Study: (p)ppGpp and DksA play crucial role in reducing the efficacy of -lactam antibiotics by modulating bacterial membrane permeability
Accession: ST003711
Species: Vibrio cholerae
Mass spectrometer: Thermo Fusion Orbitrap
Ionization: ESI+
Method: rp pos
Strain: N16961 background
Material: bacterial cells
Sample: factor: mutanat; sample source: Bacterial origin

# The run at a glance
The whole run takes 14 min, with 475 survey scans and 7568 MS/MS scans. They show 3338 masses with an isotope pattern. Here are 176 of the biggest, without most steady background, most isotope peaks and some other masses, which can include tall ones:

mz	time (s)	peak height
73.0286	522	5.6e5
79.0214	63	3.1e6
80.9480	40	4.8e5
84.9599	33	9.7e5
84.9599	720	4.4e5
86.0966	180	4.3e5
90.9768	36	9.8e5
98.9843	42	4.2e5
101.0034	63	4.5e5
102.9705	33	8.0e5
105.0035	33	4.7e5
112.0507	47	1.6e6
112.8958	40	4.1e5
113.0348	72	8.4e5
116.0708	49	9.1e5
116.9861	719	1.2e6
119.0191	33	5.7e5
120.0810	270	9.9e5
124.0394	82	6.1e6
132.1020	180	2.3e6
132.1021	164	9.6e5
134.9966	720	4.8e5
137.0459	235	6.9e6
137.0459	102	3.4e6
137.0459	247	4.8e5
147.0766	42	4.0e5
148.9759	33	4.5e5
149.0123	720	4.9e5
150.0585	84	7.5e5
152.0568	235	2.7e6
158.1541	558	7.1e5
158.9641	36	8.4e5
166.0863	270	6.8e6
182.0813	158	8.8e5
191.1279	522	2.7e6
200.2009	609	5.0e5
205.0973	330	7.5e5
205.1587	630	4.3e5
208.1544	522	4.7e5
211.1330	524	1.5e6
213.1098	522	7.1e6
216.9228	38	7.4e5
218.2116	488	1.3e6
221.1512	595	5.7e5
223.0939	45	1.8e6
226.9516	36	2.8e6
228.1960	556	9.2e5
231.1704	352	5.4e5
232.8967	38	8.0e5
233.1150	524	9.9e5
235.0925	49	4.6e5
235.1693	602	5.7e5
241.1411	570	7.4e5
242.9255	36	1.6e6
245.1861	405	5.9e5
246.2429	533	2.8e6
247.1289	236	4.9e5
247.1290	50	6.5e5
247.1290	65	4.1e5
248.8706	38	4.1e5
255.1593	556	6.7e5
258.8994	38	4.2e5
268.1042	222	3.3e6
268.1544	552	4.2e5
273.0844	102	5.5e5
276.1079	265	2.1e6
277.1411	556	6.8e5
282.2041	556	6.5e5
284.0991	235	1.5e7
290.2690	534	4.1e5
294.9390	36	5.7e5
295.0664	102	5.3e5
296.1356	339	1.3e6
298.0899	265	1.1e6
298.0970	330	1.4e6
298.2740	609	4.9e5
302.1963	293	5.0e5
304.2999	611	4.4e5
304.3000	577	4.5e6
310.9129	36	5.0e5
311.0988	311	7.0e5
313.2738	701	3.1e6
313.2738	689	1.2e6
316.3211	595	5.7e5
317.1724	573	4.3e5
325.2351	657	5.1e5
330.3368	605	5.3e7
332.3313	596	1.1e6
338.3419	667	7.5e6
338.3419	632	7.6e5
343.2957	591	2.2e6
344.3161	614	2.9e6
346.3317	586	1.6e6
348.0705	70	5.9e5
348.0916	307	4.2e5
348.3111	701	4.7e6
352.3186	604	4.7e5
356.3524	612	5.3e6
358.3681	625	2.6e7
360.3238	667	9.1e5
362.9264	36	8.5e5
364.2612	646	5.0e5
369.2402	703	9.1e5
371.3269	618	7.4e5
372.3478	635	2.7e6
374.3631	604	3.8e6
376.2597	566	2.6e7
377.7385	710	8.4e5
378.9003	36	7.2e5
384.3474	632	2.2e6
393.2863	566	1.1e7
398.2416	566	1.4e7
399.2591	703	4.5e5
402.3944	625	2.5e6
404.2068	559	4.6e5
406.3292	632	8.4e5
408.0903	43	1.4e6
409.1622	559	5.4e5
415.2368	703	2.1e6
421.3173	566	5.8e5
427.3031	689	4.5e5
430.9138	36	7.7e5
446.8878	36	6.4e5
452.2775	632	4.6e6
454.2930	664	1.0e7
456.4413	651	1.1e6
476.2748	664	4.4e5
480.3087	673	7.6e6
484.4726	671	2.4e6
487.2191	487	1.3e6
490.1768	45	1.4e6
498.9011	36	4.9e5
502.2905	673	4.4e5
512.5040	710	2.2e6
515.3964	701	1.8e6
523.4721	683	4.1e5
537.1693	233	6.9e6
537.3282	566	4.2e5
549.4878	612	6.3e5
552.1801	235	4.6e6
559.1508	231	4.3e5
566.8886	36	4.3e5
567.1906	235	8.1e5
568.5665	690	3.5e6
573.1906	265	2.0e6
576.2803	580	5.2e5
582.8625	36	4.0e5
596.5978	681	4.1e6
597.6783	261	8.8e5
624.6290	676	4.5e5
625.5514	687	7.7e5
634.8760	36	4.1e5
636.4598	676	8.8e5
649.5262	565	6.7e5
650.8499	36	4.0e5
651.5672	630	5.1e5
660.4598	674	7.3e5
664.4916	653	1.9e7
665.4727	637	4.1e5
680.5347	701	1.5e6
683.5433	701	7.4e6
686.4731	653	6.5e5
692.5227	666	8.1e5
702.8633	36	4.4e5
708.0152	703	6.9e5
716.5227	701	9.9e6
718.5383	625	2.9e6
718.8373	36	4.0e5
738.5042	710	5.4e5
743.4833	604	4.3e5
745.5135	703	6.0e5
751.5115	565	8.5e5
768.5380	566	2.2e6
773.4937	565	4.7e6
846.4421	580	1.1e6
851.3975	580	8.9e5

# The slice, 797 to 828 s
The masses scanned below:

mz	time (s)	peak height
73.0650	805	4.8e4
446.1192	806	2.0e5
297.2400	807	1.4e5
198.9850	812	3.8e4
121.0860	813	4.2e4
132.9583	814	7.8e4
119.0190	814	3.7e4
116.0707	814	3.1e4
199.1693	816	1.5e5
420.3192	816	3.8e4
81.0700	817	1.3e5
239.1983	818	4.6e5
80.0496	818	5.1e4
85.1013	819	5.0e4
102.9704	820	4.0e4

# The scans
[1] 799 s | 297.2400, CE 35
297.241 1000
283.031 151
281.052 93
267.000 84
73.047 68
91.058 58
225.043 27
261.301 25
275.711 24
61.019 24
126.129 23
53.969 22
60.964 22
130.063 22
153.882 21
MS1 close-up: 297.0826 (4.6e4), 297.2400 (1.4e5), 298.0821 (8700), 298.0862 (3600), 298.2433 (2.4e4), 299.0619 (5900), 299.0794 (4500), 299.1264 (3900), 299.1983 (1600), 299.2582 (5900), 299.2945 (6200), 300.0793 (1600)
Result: The ion is C16H34NaO3+. This ion alone may not settle the call.

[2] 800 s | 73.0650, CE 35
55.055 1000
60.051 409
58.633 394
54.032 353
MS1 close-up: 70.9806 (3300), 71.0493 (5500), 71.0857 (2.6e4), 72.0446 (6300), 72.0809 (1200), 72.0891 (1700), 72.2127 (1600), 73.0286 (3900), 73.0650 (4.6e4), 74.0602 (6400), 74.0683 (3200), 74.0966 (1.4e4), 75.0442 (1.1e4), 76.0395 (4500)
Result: The ion is C4H9O+. Some main peaks are unassigned, so the spectrum may be mixed.

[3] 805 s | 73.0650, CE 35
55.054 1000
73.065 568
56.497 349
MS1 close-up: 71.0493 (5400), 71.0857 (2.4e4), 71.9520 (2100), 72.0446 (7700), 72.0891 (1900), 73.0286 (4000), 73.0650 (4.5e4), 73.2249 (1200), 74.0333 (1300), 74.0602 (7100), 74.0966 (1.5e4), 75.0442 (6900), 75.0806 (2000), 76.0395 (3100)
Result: The ion is C4H9O+. This scan alone may not settle the call.
Peaks: m/z 55.054 C4H7+ loss of H2O; m/z 73.065 precursor
Possible structures for C4H8O [M+H]+ (probability): 0.13 2-methylpropanal, CC(C)C=O; 0.07 Butanone, CCC(C)=O; 0.04 Butanal, CCCC=O; 0.76 other

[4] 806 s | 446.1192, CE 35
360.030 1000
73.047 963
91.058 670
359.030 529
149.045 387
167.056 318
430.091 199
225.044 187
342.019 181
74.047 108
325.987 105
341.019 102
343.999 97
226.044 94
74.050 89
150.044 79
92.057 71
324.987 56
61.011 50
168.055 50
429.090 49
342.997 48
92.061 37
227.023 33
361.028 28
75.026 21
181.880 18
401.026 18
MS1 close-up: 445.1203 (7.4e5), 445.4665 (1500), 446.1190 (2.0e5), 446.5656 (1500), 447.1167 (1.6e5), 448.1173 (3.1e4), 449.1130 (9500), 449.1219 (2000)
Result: Reads as siloxane background ion.

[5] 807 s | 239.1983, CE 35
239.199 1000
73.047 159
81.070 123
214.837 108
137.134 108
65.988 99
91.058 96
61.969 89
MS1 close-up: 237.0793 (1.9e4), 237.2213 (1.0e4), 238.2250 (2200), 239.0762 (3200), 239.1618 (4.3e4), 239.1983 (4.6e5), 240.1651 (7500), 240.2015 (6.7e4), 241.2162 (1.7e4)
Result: Reads as siloxane background ion. This scan alone may not settle the call.

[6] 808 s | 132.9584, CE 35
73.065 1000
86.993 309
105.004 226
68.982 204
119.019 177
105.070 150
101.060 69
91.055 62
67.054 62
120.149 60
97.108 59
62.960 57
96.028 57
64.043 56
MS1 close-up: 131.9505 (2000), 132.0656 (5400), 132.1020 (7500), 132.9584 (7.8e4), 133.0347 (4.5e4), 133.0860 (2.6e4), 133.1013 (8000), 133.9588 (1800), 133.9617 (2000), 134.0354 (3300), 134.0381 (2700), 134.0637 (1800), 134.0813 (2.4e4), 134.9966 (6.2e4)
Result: Formula: undetermined. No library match. The spectrum may be mixed.

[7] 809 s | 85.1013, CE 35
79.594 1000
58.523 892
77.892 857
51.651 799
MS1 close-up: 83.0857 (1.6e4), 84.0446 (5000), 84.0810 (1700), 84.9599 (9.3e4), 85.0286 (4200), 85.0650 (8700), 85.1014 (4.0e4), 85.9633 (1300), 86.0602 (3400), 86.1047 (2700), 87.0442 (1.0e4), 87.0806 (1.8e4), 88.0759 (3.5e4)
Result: Best ion formula, uncertain: C6H13+. This scan alone may not settle the call. Some main peaks are unassigned, so the spectrum may be mixed. The spectrum may be mixed.

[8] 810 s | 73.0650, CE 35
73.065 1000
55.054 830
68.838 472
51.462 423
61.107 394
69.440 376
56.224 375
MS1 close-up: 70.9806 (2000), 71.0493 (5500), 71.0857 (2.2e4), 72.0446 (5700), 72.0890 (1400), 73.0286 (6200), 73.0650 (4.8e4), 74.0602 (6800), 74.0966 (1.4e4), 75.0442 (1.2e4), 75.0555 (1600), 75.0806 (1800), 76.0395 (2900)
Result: The ion is C4H9O+. This scan alone may not settle the call.

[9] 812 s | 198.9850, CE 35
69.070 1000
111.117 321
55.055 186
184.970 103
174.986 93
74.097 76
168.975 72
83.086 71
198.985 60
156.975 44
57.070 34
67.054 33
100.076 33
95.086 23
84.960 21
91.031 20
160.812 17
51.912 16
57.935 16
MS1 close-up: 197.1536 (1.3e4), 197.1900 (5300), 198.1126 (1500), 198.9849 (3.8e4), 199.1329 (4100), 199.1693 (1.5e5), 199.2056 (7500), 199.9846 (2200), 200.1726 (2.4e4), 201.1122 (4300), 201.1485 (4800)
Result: Formula: undetermined. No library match. The spectrum may be mixed.

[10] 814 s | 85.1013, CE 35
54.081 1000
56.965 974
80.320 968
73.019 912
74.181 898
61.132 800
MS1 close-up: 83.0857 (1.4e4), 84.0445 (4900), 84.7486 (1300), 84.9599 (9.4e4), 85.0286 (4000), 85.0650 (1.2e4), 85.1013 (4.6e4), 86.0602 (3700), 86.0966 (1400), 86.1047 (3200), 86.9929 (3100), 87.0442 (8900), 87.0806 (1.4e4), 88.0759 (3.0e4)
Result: Best ion formula, uncertain: C6H13+. Some main peaks are unassigned, so the spectrum may be mixed. The spectrum may be mixed.

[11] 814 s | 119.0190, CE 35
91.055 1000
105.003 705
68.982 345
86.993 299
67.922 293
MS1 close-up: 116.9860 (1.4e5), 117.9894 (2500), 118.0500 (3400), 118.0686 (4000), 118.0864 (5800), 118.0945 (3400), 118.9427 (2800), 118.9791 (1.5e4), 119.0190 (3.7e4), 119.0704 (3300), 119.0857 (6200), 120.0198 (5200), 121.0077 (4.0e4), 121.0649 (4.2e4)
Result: Reads as magnesium adduct ion (MgC2H7O4+). This scan alone may not settle the call.

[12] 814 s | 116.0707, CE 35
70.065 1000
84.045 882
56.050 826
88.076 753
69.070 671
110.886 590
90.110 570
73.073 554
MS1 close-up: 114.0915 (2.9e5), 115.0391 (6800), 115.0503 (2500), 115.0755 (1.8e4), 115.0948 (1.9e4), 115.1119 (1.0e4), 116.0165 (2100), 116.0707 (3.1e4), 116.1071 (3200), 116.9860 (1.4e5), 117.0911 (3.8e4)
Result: C5H10NO2+; most likely C5H9NO2 as [M+H]+. No structure assigned.
Peaks: m/z 56.050 C3H6N+ loss of C2H4O2; m/z 70.065 C4H8N+ loss of CH2O2; m/z 84.045 C4H6NO+ loss of CH4O; m/z 88.076 C4H10NO+ loss of CO

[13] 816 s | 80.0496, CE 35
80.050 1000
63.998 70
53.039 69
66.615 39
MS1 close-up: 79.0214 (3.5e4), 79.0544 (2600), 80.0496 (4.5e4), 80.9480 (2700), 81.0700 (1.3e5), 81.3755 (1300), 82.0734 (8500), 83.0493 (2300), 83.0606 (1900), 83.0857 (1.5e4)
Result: Best ion formula, uncertain: C5H6N+.

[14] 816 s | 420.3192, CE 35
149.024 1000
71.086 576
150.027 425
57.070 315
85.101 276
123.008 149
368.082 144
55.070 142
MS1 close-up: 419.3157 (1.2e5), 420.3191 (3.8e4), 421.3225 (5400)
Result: Tentatively Diisononyl phthalate, CC(C)CCCCCCOC(=O)c1ccccc1C(=O)OCCCCCCC(C)C or a related isomer (C26H42O4, [M+H]+). Class: Benzene and substituted derivatives. What was isolated is the M+1 isotope of that ion.

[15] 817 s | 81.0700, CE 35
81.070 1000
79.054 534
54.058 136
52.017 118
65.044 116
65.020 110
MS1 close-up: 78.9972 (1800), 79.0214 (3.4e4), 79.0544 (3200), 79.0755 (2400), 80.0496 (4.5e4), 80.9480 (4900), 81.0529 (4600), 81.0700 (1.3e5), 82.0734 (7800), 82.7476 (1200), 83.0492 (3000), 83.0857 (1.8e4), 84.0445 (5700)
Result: The ion is C6H9+. This scan alone may not settle the call.

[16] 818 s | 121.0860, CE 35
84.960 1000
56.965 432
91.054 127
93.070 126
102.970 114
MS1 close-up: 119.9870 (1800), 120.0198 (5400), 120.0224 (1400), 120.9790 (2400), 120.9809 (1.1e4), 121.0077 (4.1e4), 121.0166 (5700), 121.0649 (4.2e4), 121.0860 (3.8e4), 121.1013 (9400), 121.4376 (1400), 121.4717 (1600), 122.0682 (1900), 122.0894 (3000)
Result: Best ion formula, uncertain: C5H13O3+. This scan alone may not settle the call. Some main peaks are unassigned, so the spectrum may be mixed. The spectrum may be mixed.

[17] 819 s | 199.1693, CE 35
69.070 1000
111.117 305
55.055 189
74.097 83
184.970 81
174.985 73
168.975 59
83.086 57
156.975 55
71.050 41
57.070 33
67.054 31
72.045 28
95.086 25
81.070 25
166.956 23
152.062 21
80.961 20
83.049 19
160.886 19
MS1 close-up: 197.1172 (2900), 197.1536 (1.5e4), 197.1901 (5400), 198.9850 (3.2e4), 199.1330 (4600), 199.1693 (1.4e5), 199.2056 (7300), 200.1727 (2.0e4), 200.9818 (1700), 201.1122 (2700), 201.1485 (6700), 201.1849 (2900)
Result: C12H23O2+; most likely C12H22O2 as [M+H]+. No structure assigned.
Peaks: m/z 55.055 C4H7+ loss of C8H16O2; m/z 69.070 C5H9+ loss of C7H14O2; m/z 71.050 C4H7O+ loss of C8H16O; m/z 83.086 C6H11+ loss of C6H12O2; m/z 111.117 C8H15+ loss of C4H8O2

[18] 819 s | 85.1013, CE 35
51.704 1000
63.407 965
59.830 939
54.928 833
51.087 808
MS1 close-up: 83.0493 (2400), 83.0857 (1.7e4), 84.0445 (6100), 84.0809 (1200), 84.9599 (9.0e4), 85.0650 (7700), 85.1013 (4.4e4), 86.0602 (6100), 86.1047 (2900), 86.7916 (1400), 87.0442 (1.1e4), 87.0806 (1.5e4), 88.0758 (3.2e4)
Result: The ion is C6H13+. This scan alone may not settle the call. Some main peaks are unassigned, so the spectrum may be mixed. The spectrum may be mixed.

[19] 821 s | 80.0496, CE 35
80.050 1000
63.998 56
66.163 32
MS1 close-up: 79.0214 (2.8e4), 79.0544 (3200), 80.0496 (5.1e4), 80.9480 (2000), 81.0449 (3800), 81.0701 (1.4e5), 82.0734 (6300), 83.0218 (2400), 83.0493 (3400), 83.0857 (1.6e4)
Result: Best ion formula, uncertain: C5H6N+. This scan alone may not settle the call.

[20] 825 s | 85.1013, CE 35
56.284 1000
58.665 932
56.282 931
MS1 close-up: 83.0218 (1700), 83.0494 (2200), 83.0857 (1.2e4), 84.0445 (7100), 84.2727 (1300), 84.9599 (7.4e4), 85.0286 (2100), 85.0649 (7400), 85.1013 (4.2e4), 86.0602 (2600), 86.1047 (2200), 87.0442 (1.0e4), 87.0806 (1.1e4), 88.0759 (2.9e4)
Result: Best ion formula, uncertain: C6H13+. This scan alone may not settle the call. Some main peaks are unassigned, so the spectrum may be mixed. The spectrum may be mixed.

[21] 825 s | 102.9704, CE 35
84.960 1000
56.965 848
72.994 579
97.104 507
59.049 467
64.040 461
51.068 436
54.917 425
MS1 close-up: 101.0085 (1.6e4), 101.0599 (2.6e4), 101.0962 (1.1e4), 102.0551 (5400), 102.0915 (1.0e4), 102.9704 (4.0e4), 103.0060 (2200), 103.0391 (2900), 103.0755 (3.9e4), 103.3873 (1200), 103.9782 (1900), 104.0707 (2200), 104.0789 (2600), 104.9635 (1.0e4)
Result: Reads as inorganic or metal-containing ion. This scan alone may not settle the call. The spectrum may be mixed.

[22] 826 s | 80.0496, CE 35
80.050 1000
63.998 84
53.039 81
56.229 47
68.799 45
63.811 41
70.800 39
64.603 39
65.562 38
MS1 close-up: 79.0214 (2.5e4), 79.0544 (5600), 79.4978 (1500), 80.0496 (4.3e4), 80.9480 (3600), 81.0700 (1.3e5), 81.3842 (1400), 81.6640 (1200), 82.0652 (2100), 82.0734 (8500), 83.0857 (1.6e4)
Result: Best ion formula, uncertain: C5H6N+.

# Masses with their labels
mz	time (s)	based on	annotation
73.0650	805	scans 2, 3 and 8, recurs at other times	probably C4H9O+ (the spectrum may be mixed) (perhaps background, or a peak's tail)
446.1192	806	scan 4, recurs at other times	probably a siloxane background ion (perhaps background, or a peak's tail)
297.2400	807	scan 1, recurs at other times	probably C16H34NaO3+ (perhaps background, or a peak's tail)
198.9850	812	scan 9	not assigned
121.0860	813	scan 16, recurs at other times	tentatively C5H13O3+ (the spectrum may be mixed) (perhaps background, or a peak's tail)
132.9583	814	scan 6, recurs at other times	not assigned (perhaps background, or a peak's tail)
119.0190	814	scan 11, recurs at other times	probably a magnesium adduct ion (perhaps background, or a peak's tail)
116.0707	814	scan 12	probably C5H9NO2 [M+H]+
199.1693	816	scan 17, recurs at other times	probably C12H22O2 [M+H]+ (perhaps background, or a peak's tail)
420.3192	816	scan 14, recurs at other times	perhaps an isotope peak of C26H43O4+ (perhaps background, or a peak's tail)
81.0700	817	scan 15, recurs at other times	probably C6H9+ (perhaps background, or a peak's tail)
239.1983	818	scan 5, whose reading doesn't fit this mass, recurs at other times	not assigned (perhaps background, or a peak's tail)
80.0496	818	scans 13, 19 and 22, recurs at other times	tentatively C5H6N+ (perhaps background, or a peak's tail)
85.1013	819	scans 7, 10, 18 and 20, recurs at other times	tentatively C6H13+ (the spectrum may be mixed) (perhaps background, or a peak's tail)
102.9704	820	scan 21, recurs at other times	probably an inorganic or metal-containing ion (perhaps background, or a peak's tail)